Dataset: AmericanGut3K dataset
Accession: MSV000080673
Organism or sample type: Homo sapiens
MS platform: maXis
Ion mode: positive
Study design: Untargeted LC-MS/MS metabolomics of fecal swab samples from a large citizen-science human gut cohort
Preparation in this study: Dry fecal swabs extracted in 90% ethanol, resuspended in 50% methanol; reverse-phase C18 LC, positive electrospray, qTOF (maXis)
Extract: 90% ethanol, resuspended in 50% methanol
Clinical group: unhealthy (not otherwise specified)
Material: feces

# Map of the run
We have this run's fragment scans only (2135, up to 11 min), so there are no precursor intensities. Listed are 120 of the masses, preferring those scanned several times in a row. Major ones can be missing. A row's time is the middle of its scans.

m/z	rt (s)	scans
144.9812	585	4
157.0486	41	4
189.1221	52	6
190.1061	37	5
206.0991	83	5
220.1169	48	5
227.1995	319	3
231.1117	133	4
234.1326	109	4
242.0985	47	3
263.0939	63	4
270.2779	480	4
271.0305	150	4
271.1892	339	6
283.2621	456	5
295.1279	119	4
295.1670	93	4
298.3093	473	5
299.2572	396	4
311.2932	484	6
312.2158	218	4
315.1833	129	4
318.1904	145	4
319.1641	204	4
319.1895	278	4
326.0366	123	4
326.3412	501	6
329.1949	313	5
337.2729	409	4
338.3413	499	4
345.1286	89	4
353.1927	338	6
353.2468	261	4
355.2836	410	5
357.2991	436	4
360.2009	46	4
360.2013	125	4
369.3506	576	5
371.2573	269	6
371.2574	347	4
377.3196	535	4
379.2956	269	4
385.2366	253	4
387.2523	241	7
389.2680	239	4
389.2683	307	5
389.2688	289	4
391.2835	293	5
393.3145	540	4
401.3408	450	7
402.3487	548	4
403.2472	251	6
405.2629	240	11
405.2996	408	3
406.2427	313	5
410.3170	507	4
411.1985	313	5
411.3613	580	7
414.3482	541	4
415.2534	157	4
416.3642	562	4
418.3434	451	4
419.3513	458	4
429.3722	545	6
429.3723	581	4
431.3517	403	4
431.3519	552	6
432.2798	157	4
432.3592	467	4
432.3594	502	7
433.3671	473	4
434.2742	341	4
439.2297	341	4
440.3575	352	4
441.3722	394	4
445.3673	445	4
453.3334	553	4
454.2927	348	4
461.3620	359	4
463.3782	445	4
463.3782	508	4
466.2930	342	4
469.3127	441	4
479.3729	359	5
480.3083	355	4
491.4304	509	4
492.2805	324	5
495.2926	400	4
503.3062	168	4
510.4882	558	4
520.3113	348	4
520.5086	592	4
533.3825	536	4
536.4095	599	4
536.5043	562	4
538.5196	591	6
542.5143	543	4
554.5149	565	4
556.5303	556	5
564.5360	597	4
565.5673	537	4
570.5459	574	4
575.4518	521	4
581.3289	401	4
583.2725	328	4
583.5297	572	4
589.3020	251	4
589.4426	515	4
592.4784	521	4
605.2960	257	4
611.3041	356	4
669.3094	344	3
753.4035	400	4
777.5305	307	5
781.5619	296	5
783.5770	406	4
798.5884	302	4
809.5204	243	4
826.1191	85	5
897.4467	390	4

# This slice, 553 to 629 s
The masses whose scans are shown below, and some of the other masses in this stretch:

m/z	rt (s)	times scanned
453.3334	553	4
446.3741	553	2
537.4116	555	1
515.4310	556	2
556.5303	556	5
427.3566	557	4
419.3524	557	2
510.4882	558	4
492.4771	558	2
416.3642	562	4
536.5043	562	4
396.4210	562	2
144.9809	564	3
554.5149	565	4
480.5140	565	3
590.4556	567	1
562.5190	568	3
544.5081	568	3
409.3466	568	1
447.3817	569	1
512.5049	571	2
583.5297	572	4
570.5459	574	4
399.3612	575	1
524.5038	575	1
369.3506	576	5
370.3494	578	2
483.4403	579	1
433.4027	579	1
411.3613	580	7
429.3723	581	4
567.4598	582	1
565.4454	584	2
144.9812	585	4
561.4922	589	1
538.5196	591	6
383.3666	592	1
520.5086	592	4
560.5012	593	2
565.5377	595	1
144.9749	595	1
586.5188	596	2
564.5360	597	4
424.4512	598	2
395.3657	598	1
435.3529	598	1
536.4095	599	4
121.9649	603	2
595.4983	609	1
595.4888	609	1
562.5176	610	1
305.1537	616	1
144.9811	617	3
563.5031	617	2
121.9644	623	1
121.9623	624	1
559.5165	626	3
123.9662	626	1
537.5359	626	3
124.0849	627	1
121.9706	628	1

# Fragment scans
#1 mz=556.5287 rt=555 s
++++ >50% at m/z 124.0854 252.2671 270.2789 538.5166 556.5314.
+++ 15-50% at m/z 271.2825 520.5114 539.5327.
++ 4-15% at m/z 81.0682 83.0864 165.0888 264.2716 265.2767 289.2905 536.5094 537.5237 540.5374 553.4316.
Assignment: Tentative composition C34H70NO4+.

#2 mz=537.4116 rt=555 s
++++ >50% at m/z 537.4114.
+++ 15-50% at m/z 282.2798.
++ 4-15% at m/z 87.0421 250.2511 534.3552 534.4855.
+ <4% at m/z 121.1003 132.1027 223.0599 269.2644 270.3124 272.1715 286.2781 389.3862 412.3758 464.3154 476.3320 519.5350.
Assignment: Tentative composition C30H58NaO6+. Another ion of the same compound would help confirm this.

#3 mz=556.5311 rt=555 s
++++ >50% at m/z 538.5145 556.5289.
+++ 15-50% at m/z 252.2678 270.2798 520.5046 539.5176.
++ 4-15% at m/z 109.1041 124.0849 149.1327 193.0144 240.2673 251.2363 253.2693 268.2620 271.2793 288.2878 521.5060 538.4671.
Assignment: Ion C34H70NO4+, likely [M+H]+ of C34H69NO4; structure open. Likely class: Sphingolipids.
Fragment ions:
149.1327 C11H17+
240.2673 C16H34N+
251.2363 C17H31O+
252.2678 C17H34N+
268.2620 C17H34NO+
270.2798 C17H36NO+
288.2878 C17H38NO2+
520.5046 C34H66NO2+ loss of 2 H2O
538.5145 C34H68NO3+ loss of H2O

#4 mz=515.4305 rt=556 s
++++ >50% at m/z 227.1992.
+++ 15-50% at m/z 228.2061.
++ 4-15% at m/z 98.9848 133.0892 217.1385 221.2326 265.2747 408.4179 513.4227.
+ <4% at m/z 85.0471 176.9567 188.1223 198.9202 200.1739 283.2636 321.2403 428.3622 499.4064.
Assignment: Ion C30H59O6+, likely [M+H]+ of C30H58O6; structure open. A better scan would help confirm this.
Fragment ions:
227.1992 C14H27O2+
Possible structures for C30H58O6 [M+H]+ (probability):
41% 2-[2-(2-dodecanoyloxyethoxy)ethoxy]ethyl dodecanoate, CCCCCCCCCCCC(=O)OCCOCCOCCOC(=O)CCCCCCCCCCC
59% other

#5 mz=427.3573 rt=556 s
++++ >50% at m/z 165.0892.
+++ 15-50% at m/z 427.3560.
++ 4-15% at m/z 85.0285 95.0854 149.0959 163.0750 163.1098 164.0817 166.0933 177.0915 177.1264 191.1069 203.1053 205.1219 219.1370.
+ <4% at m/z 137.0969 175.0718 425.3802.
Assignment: Composition C29H47O2+; not identified further. Likely class: Prenol lipids.
Fragment ions:
85.0285 C4H5O2+
95.0854 C7H11+
149.0959 C10H13O+
163.0750 C10H11O2+
163.1098 C11H15O+
165.0892 C10H13O2+
177.0915 C11H13O2+
177.1264 C12H17O+
191.1069 C12H15O2+
203.1053 C13H15O2+
205.1219 C13H17O2+
219.1370 C14H19O2+
427.3560 C29H47O2+ precursor

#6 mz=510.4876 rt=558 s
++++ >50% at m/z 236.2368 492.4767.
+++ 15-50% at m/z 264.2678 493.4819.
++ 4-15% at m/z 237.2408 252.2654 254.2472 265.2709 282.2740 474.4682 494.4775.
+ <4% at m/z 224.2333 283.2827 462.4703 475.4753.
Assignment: Tentatively the lipid Cer 32:1;O2 (C32H63NO3, [M+H]+).
Fragment ions:
236.2368 C16H30N+
252.2654 C17H34N+
254.2472 C16H32NO+
264.2678 C18H34N+
474.4682 C32H60NO+ loss of 2 H2O
492.4767 C32H62NO2+ loss of H2O

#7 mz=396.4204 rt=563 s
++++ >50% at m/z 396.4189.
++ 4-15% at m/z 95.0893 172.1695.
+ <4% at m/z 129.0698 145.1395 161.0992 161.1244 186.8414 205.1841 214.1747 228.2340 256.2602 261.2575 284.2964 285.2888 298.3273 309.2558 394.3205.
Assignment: Tentative composition C26H54NO+. A better scan would help confirm this.

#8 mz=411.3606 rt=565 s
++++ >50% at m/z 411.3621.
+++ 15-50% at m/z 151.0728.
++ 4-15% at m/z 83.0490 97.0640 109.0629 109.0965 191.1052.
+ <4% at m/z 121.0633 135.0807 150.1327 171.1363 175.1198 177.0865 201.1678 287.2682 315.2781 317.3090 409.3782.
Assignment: Composition C29H47O+; not identified further. A better scan would help confirm this.

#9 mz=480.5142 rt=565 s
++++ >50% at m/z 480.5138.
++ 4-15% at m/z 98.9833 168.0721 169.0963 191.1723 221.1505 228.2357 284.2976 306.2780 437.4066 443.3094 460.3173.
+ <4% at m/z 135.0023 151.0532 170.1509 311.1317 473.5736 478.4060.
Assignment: Tentative composition C32H66NO+. A better scan would help confirm this.

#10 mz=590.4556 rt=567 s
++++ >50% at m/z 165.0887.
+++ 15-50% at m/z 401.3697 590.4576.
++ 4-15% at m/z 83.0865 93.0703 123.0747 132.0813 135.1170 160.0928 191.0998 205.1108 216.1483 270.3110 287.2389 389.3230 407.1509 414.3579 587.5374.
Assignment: By mass alone: 135.1170 C10H15+, 93.0703 C7H9+. Formula: undetermined. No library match.

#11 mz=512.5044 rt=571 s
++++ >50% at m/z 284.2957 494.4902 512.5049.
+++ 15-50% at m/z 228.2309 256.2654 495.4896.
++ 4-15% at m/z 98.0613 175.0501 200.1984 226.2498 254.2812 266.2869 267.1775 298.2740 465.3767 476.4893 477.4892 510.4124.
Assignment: Likely the lipid Cer 32:0;O2 (C32H65NO3, [M+H]+).
Fragment ions:
200.1984 C12H26NO+
226.2498 C15H32N+
228.2309 C14H30NO+
254.2812 C17H36N+
284.2957 C18H38NO+
298.2740 C18H36NO2+
494.4902 C32H64NO2+ loss of H2O
512.5049 C32H66NO3+ precursor

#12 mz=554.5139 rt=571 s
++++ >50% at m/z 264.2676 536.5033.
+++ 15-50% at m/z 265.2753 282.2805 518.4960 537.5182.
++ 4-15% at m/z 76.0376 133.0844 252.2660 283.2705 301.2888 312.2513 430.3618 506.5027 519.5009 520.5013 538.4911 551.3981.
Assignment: Ion C34H68NO4+, likely [M+H]+ of C34H67NO4; structure open.
Fragment ions:
76.0376 C2H6NO2+
252.2660 C17H34N+
264.2676 C18H34N+
301.2888 C22H37+
312.2513 C18H34NO3+
536.5033 C34H66NO3+ loss of H2O

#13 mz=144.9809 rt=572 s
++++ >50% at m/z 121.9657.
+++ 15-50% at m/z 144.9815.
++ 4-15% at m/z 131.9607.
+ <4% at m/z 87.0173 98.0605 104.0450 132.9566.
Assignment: Tentative composition C2H7ClO3P+. A better scan would help confirm this. Some main peaks are unassigned, so the spectrum may be mixed.

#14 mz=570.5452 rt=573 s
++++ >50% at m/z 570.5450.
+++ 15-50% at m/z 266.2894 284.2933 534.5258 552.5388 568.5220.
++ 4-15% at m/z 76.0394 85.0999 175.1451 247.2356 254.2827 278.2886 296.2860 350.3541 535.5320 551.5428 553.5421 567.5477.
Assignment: Tentative composition C35H72NO4+.

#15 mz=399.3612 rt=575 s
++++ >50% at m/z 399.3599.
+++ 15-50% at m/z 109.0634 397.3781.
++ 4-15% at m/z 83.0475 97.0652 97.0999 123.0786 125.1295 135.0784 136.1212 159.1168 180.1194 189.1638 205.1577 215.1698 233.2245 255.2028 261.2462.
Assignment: Tentative composition C28H47O+.
Fragment ions:
83.0475 C5H7O+
97.0652 C6H9O+
97.0999 C7H13+
109.0634 C7H9O+
123.0786 C8H11O+
135.0784 C9H11O+
159.1168 C12H15+
189.1638 C14H21+
205.1577 C14H21O+
233.2245 C17H29+
399.3599 C28H47O+ precursor
Possible structures for C28H46O [M+H]+ (probability):
29% CCC(C)CCCC(C)C1CCC2C3CCC4=CC(=O)CCC4(C)C3CCC12C
6% CC(C)CCCC(C)C1CCC2C3C(C)CC4=CC(=O)CCC4(C)C3CCC12C
6% campest-4-en-3-one, CC(C)C(C)CCC(C)C1CCC2C3CCC4=CC(=O)CCC4(C)C3CCC12C
3% CCC(CCCC(C)C)C1CCC2C3CCC4=CC(=O)CCC4(C)C3CCC12C
56% other

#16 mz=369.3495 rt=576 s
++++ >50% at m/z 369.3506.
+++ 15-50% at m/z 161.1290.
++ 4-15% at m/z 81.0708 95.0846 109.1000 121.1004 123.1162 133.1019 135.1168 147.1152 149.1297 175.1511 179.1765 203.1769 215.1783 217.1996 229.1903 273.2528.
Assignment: [M+H-H2O]+ of C27H46O; best candidate, uncertain: Cholesterol, CC(C)CCCC(C)C1CCC2C3CC=C4CC(O)CCC4(C)C3CCC12C.

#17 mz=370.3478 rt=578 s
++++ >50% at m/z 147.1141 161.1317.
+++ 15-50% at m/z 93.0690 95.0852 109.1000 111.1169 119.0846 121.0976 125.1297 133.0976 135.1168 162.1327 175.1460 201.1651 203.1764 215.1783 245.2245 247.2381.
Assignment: Tentative composition C23H48NS+.

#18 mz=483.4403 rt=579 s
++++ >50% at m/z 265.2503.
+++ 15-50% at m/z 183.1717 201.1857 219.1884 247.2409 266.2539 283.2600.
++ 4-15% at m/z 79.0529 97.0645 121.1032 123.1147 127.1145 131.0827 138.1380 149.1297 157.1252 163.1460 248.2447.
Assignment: Ion C30H59O4+, likely [M+H]+ of C30H58O4; structure open. A better scan would help confirm this.
Fragment ions:
79.0529 C6H7+
97.0645 C6H9O+
163.1460 C12H19+
183.1717 C12H23O+
247.2409 C18H31+
265.2503 C18H33O+
283.2600 C18H35O2+
Possible structures for C30H58O4 [M+H]+ (probability):
12% FAHFA 30:0, CCCCCCCCCCCC(=O)OC(CCCCCCCCC)CCCCCCCC(=O)O
11% 8-dodecanoyloxyoctadecanoic acid, CCCCCCCCCCCC(=O)OC(CCCCCCCCCC)CCCCCCC(=O)O
11% 12-dodecanoyloxyoctadecanoic acid, CCCCCCCCCCCC(=O)OC(CCCCCC)CCCCCCCCCCC(=O)O
7% 7-dodecanoyloxyoctadecanoic acid, CCCCCCCCCCCC(=O)OC(CCCCCCCCCCC)CCCCCC(=O)O
5% 10-dodecanoyloxyoctadecanoic acid, CCCCCCCCCCCC(=O)OC(CCCCCCCC)CCCCCCCCC(=O)O
54% other

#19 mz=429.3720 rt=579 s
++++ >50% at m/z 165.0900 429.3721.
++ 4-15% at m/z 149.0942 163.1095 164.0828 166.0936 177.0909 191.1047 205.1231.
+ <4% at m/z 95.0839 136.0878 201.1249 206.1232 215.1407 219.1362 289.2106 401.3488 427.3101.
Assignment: Ion C29H49O2+, likely [M+H]+ of C29H48O2; structure open. Likely class: Prenol lipids.
Fragment ions:
149.0942 C10H13O+
163.1095 C11H15O+
165.0900 C10H13O2+
177.0909 C11H13O2+
191.1047 C12H15O2+
201.1249 C14H17O+
219.1362 C14H19O2+
429.3721 C29H49O2+ precursor

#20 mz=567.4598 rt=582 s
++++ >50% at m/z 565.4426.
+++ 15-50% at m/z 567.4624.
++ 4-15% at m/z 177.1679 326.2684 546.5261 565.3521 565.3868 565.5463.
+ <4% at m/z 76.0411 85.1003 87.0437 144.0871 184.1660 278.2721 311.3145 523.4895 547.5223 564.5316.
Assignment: Tentative composition C34H63O6+.

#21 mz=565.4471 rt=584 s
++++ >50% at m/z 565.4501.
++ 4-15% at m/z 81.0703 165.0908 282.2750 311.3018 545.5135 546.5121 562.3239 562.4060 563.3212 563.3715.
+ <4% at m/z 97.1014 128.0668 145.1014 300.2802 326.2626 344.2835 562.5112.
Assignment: By mass alone: 145.1014 C11H13+, 97.1014 C7H13+, 81.0703 C6H9+. Formula: undetermined. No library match.

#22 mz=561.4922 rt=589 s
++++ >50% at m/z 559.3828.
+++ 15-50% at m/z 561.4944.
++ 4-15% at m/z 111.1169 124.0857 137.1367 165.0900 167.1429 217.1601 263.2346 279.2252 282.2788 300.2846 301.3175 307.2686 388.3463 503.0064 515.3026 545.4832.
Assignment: By mass alone: 111.1169 C8H15+. Formula: undetermined. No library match.

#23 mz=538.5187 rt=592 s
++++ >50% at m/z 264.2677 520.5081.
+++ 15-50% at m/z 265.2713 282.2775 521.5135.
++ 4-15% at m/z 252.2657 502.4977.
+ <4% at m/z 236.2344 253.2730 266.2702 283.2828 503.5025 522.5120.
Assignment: Level 3: Cer 18:1;O2/16:0 | C34H67NO3 | [M+H]+.
Fragment ions:
252.2657 C17H34N+
264.2677 C18H34N+
282.2775 C18H36NO+
502.4977 C34H64NO+ loss of 2 H2O
520.5081 C34H66NO2+ loss of H2O

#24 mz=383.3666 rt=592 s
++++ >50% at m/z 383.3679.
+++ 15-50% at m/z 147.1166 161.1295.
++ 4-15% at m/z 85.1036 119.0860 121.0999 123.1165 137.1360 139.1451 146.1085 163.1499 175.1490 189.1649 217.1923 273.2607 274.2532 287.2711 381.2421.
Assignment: Tentative composition C28H47+.

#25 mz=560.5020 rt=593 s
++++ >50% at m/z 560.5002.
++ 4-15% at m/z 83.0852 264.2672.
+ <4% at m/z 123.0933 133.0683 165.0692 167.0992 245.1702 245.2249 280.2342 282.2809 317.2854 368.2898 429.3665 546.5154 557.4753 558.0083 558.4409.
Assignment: Comes out with scan 23, and the two masses fit one molecule, C34H67NO3, as [M+H]+ there and [M+Na]+ here. From this scan alone: Tentative composition C36H66NO3+. A better scan would help confirm this.

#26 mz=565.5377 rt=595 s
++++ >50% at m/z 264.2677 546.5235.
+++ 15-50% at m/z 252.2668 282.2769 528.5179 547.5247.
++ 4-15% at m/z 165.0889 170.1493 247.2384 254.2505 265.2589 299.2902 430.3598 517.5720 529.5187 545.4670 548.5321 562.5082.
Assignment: Tentatively the lipid Cer 36:2;O2 (C36H69NO3, [M+H]+). The selected precursor is its M+1 isotope peak.

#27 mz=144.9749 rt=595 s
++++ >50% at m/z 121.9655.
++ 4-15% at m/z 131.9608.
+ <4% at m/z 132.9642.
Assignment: Reads as inorganic or metal-containing ion. A better scan would help confirm this.

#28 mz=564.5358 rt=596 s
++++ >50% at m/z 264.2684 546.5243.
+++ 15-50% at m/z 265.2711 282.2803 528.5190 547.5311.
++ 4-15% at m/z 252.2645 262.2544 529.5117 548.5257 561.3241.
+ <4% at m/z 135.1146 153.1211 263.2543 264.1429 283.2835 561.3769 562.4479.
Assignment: Fragments are those of a ceramide. Mass fits Cer 18:1;O2/18:1, C36H69NO3, as [M+H]+.
Fragment ions:
264.2684 C18H34N+
546.5243 C36H68NO2+ loss of H2O

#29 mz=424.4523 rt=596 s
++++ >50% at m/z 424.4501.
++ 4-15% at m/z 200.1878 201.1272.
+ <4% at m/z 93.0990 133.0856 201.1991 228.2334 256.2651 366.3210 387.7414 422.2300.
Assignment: Tentative composition C28H58NO+. A better scan would help confirm this.

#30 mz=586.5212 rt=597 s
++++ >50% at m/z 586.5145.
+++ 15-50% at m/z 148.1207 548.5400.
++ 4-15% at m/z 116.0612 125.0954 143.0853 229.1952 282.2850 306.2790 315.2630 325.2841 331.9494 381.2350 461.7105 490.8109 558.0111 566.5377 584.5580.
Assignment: Comes out with scan 28, and together they fit one molecule, C36H69NO3, as [M+H]+ there and [M+Na]+ here. Going by this scan only: Tentative composition C38H68NO3+. A better scan would help confirm this.

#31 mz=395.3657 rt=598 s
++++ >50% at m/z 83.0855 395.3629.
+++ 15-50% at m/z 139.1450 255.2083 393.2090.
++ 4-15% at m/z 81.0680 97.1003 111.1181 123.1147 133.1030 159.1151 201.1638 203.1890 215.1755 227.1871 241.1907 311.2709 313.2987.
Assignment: Tentative composition C29H47+.

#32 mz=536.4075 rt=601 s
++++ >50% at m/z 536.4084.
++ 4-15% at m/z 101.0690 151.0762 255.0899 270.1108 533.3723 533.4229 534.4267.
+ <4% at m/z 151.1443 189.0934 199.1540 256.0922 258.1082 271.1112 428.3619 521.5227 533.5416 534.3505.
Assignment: Tentative composition C35H54NO3+. A better scan would help confirm this.

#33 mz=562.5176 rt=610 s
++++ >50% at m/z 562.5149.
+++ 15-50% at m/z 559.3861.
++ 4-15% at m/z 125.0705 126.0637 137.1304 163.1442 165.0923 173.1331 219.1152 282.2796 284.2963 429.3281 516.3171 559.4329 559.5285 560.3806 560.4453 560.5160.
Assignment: Composition C36H68NO3+; not identified further. A better scan would help confirm this.

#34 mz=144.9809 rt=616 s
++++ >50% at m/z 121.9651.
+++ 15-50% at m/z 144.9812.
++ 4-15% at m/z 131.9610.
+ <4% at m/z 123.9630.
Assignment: Reads as inorganic or metal-containing ion.

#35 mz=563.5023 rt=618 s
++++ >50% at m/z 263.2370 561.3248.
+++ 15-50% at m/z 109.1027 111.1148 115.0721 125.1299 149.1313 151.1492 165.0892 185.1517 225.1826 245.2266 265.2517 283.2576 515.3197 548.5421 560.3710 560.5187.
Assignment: Tentative composition C36H67O4+.

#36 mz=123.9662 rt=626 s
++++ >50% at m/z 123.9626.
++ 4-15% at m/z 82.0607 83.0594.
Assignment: Reads as inorganic or metal-containing ion. A better scan would help confirm this.

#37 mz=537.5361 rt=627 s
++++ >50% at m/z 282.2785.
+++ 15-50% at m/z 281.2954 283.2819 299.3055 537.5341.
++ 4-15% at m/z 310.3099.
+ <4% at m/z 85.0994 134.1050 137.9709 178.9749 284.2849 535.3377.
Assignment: Tentatively N-[2-(hexadecanoylamino)ethyl]hexadecanamide, CCCCCCCCCCCCCCCC(=O)NCCNC(=O)CCCCCCCCCCCCCCC or a related isomer (C34H68N2O2, [M+H]+). Likely class: Fatty Acyls.
Fragment ions:
281.2954 C18H37N2+
282.2785 C18H36NO+
299.3055 C18H39N2O+
310.3099 C20H40NO+
537.5341 C34H69N2O2+ precursor

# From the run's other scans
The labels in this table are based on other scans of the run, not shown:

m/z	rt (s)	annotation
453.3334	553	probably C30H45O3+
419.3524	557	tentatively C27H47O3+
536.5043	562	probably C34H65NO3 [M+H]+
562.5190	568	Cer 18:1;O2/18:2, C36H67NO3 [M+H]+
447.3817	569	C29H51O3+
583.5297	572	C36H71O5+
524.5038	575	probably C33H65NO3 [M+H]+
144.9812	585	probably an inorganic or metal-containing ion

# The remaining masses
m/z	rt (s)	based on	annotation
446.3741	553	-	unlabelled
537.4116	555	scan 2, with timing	probably [M+Na]+ of the molecule that gives 515.4310 (C30H58O6)
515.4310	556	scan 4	probably C30H58O6 [M+H]+
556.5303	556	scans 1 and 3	probably C34H69NO4 [M+H]+
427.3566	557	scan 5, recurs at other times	C29H47O2+ (perhaps background, or a peak's tail)
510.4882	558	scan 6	tentatively Cer 32:1;O2, C32H63NO3 [M+H]+
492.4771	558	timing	probably [M+H-H2O]+ of the molecule that gives 510.4882 (tentatively Cer 32:1;O2)
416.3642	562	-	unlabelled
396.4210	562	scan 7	tentatively C26H54NO+
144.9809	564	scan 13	tentatively C2H7ClO3P+ (the spectrum may be mixed)
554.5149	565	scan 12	probably C34H67NO4 [M+H]+
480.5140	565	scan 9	tentatively C32H66NO+
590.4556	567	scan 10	unlabelled
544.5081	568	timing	probably [M+H-H2O]+ of the molecule that gives 562.5190 (Cer 18:1;O2/18:2)
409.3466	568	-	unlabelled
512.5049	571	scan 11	likely Cer 32:0;O2, C32H65NO3 [M+H]+
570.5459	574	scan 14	tentatively C35H72NO4+
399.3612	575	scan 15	tentatively C28H47O+
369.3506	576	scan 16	tentatively Cholesterol, C27H46O [M+H-H2O]+
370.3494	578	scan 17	tentatively C23H48NS+
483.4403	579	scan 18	probably C30H58O4 [M+H]+
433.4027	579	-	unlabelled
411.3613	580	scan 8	probably C29H47O+
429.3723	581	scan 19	probably C29H48O2 [M+H]+
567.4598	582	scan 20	tentatively C34H63O6+
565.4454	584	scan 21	unlabelled
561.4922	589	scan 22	unlabelled
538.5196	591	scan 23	Cer 18:1;O2/16:0, C34H67NO3 [M+H]+
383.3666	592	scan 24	tentatively C28H47+
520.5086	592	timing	probably [M+H-H2O]+ of the molecule that gives 538.5196 (Cer 18:1;O2/16:0)
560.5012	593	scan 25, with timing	tentatively C36H66NO3+, though it may just be [M+Na]+ of the molecule that gives 538.5196 (Cer 18:1;O2/16:0)
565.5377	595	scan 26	perhaps an isotope peak of C36H70NO3+
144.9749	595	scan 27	probably an inorganic or metal-containing ion
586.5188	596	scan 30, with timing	tentatively C38H68NO3+, though it may just be [M+Na]+ of the molecule that gives 564.5360 (Cer 18:1;O2/18:1)
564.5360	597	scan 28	Cer 18:1;O2/18:1, C36H69NO3 [M+H]+
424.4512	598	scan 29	tentatively C28H58NO+
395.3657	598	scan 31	tentatively C29H47+
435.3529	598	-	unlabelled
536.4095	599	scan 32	tentatively C35H54NO3+
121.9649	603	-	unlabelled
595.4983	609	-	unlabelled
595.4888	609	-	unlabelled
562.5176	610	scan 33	probably C36H68NO3+
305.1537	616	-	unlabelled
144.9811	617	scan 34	probably an inorganic or metal-containing ion
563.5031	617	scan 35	tentatively C36H67O4+
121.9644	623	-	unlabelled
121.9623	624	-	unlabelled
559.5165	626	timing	probably [M+Na]+ of the molecule that gives 537.5359 (tentatively N-[2-(hexadecanoylamino)ethyl]hexadecanamide or an isomer), usually a lab contaminant
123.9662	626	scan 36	probably an inorganic or metal-containing ion
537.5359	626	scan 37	tentatively N-[2-(hexadecanoylamino)ethyl]hexadecanamide or an isomer, C34H68N2O2 [M+H]+, usually a lab contaminant
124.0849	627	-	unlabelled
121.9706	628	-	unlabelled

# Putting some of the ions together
- At 556 s, 2 masses probably come from one molecule, C30H58O6: 515.4310 [M+H]+ and 537.4116 [M+Na]+.
- At 558 s, 2 masses probably come from one molecule, tentatively Cer 32:1;O2 (C32H63NO3): 510.4882 [M+H]+ and 492.4771 [M+H-H2O]+.
- At 568 s, 2 masses probably come from one molecule, Cer 18:1;O2/18:2 (C36H67NO3): 562.5190 [M+H]+ and 544.5081 [M+H-H2O]+.
- At 591 s, 2 masses probably come from one molecule, Cer 18:1;O2/16:0 (C34H67NO3): 538.5196 [M+H]+ and 520.5086 [M+H-H2O]+.
- At 626 s, 2 masses probably come from one molecule, tentatively N-[2-(hexadecanoylamino)ethyl]hexadecanamide or an isomer (C34H68N2O2), usually a lab contaminant: 537.5359 [M+H]+ and 559.5165 [M+Na]+.